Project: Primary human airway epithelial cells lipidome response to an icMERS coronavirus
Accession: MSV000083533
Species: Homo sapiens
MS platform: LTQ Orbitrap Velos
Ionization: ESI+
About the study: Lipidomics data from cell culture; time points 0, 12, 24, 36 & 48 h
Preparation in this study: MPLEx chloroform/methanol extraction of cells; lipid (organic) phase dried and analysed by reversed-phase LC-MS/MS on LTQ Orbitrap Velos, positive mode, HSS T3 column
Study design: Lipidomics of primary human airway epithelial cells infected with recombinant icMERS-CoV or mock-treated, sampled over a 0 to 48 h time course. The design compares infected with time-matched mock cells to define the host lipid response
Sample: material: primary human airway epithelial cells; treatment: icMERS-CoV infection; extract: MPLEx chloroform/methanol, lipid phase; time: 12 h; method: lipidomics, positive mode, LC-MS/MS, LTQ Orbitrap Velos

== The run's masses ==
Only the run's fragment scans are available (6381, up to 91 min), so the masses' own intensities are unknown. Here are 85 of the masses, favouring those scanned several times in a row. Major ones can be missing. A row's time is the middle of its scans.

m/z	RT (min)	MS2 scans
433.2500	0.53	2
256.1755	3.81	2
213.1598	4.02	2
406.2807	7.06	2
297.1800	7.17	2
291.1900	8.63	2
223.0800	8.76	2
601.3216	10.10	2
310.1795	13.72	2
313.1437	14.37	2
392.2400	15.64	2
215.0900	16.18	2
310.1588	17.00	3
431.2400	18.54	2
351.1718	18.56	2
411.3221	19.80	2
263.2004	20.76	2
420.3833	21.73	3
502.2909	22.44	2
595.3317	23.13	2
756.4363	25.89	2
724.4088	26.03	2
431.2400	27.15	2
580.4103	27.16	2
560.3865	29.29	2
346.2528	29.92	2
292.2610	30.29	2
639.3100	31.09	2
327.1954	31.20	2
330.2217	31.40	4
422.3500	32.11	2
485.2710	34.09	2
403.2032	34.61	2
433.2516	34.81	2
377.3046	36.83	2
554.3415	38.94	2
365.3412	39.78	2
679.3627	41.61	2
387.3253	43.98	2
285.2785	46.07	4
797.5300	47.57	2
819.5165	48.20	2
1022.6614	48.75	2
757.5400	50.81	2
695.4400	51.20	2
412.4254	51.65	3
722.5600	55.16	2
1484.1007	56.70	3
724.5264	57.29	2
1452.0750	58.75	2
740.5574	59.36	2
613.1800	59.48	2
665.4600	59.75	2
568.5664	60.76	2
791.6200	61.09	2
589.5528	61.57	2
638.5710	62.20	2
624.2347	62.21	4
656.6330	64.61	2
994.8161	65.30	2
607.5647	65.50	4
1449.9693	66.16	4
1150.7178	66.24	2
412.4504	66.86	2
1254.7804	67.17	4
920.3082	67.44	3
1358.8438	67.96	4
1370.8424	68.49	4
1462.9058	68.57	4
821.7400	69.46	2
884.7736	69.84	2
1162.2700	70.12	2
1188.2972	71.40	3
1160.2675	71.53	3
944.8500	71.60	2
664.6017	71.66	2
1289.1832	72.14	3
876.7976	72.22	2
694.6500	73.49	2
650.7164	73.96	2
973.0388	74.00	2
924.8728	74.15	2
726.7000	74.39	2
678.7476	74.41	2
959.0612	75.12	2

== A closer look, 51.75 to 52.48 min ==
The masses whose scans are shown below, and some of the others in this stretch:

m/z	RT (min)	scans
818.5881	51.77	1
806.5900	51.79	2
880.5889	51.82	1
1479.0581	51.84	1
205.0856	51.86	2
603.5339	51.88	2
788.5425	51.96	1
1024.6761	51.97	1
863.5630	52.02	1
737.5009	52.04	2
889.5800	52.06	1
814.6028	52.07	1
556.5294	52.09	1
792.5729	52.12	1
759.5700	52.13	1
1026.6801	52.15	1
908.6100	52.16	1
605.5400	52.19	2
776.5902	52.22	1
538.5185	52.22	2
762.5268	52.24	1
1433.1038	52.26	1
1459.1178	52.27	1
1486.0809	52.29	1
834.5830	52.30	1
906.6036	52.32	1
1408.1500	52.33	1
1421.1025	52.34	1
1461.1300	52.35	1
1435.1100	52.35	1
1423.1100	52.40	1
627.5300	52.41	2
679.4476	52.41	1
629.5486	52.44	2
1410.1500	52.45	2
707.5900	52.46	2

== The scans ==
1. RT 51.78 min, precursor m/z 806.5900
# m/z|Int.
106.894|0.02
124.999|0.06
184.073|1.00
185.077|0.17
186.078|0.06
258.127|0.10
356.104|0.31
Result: C43H85NO10P+; most likely C43H84NO10P as [M+H]+. No structure assigned. Estimated probability 0.84. Class: Glycerophospholipids.

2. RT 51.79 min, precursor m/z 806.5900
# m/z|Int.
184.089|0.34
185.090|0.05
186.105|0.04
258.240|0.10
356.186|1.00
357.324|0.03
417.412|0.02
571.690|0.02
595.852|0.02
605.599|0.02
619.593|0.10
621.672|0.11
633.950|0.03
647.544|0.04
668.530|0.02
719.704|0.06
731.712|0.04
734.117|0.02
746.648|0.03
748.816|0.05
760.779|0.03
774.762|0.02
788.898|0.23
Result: C43H85NO10P+; most likely C43H84NO10P as [M+H]+. No structure assigned. This scan alone may not settle the call. Estimated probability 0.80.

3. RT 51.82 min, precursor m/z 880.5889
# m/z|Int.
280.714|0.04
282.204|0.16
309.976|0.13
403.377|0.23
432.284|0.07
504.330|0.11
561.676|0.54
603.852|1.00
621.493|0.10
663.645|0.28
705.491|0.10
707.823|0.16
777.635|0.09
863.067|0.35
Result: Tentative composition C45H87NO13P+. Another ion of the same compound would help confirm this. Some main peaks are unassigned, so the spectrum may be mixed.

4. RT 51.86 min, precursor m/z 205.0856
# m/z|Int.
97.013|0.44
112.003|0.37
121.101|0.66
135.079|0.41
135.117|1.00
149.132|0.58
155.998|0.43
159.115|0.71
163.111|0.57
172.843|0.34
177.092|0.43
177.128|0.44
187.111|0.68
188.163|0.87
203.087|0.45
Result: Tentative composition C12H13O3+. The call may need more than this one scan.

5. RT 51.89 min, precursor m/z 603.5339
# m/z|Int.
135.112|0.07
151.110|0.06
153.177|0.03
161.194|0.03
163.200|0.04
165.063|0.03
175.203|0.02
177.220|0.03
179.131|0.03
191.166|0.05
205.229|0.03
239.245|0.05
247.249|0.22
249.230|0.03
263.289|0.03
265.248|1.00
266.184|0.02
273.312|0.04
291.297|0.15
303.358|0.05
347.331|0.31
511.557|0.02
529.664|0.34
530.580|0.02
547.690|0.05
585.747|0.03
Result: Tentative composition C39H71O4+.

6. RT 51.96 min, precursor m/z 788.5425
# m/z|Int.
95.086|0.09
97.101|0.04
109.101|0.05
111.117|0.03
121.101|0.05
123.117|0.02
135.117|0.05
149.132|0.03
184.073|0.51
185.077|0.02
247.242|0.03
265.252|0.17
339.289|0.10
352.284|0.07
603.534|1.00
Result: Lipid: PS 36:2 (C42H78NO10P, [M+H]+).

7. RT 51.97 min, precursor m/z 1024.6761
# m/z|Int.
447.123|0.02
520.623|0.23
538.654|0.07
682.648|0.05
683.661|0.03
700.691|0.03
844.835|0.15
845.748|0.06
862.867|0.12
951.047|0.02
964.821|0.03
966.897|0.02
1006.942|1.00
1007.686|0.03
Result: Tentative composition C52H98NO18+. This scan alone may not settle the call. Some main peaks are unassigned, so the spectrum may be mixed.

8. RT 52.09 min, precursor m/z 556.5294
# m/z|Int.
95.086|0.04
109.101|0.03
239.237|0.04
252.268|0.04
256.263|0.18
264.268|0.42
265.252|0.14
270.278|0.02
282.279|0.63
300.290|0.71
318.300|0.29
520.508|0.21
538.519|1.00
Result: C34H70NO4+; most likely C34H69NO4 as [M+H]+. No structure assigned. Estimated probability 0.97.

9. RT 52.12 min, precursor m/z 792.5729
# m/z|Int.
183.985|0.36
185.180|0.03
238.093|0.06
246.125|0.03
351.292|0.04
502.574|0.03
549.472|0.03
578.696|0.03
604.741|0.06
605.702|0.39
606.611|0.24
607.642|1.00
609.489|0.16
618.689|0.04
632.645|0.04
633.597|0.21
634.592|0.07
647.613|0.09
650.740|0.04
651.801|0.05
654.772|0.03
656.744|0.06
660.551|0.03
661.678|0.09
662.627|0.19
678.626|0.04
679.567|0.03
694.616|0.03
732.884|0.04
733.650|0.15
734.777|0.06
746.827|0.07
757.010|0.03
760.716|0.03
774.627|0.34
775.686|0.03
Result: Tentative composition C42H83NO10P+.

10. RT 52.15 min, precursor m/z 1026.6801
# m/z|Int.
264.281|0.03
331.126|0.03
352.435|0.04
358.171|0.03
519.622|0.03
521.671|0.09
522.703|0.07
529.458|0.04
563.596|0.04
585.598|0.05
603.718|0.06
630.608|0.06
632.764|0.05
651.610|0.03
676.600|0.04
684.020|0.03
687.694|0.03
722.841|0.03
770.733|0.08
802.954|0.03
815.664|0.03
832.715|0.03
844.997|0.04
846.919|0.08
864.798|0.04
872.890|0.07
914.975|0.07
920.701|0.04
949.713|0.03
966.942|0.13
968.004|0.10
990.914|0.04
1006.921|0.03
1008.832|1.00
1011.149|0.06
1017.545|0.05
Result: Tentative composition C52H98NO18+. The selected precursor is its M+2 isotope peak.

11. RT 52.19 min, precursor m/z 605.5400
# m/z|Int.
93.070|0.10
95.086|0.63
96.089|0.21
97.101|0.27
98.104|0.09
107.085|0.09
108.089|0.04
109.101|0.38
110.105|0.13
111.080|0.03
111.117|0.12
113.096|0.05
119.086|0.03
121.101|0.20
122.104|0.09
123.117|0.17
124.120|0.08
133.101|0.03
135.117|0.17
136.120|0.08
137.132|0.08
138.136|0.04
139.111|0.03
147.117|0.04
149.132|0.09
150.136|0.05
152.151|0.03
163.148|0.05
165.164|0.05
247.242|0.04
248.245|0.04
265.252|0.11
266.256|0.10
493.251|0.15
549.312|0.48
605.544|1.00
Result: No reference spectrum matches. No confident formula. By mass alone: 135.117 C10H15+, 121.101 C9H13+, 109.101 C8H13+, 97.101 C7H13+, 95.086 C7H11+.

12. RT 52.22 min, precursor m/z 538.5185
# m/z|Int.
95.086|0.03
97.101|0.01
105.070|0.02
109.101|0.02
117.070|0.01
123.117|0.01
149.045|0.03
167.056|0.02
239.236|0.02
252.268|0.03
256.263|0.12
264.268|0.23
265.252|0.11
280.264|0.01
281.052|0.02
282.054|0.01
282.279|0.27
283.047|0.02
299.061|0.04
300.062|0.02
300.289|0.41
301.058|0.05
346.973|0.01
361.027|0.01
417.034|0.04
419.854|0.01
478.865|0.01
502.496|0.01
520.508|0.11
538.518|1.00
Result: The fragments point to ceramide: Cer 18:1;O2/16:0, C34H67NO3, [M+H]+.

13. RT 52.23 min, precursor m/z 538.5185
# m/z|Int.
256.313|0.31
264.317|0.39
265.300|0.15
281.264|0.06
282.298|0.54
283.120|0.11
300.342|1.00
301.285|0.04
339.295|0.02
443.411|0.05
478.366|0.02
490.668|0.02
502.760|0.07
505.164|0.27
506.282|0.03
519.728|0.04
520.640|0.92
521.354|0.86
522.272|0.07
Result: Ion formula C34H68NO3+; adduct and structure open. This scan alone may not settle the call. Some main peaks are unassigned, so the spectrum may be mixed.

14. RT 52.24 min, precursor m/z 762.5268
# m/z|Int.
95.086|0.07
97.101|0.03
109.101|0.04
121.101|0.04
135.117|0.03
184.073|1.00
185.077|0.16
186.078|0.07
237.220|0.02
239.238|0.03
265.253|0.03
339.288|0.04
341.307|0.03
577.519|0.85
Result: phosphatidylserine; PS 34:1; C40H76NO10P; [M+H]+. Only the total of carbons and double bonds is known.

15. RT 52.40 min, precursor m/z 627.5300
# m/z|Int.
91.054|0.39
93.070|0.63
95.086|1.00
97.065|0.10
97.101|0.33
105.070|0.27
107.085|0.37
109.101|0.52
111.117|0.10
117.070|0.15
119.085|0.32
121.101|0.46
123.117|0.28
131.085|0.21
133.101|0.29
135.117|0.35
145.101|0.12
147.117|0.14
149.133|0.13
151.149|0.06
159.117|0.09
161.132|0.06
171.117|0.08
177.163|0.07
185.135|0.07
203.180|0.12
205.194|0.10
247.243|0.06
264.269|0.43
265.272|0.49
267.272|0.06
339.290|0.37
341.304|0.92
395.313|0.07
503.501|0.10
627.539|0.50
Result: Tentative composition C41H71O4+.

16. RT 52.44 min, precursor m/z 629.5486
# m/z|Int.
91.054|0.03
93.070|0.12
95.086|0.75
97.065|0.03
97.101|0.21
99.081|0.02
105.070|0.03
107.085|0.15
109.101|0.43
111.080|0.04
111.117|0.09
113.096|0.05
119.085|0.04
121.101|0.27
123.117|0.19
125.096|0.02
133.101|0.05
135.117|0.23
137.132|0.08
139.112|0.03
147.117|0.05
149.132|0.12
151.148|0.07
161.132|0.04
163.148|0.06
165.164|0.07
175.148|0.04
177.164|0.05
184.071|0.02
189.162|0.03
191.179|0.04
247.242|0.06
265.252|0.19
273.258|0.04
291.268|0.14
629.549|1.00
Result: Tentative composition C41H73O4+.

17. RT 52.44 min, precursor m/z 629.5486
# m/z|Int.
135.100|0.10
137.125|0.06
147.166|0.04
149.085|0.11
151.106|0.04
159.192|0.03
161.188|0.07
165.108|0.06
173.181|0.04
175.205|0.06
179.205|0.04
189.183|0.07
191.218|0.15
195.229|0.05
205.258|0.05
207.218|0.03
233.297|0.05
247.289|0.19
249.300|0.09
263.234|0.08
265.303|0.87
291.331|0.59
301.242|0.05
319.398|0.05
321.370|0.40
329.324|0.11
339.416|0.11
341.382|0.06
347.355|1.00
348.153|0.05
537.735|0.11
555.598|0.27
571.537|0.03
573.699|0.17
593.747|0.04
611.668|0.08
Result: Ion formula C41H73O4+; adduct and structure open. This scan alone may not settle the call.

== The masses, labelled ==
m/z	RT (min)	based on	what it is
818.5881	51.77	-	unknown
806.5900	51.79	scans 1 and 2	probably C43H84NO10P [M+H]+
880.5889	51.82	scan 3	tentatively C45H87NO13P+ (the spectrum may be mixed)
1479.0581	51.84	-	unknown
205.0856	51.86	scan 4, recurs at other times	tentatively C12H13O3+ (perhaps background, or a peak's tail)
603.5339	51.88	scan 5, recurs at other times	tentatively C39H71O4+ (perhaps background, or a peak's tail)
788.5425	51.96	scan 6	PS 36:2, C42H78NO10P [M+H]+
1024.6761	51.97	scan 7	tentatively C52H98NO18+ (the spectrum may be mixed)
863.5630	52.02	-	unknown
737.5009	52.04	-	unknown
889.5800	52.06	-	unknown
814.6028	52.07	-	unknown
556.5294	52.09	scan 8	probably C34H69NO4 [M+H]+
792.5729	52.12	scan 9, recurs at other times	tentatively C42H83NO10P+ (perhaps background, or a peak's tail)
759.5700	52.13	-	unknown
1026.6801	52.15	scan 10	perhaps an isotope peak of C52H98NO18+
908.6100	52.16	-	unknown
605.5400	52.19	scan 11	unknown
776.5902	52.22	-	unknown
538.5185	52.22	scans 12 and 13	Cer 18:1;O2/16:0, C34H67NO3 [M+H]+
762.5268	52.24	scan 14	PS 34:1, C40H76NO10P [M+H]+
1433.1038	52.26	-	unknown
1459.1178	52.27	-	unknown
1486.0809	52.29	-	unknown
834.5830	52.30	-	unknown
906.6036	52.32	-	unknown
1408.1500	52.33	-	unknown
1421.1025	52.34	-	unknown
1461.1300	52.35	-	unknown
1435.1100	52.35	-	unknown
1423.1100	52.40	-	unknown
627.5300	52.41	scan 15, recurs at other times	tentatively C41H71O4+ (perhaps background, or a peak's tail)
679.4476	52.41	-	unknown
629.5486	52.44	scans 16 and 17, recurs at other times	tentatively C41H73O4+ (perhaps background, or a peak's tail)
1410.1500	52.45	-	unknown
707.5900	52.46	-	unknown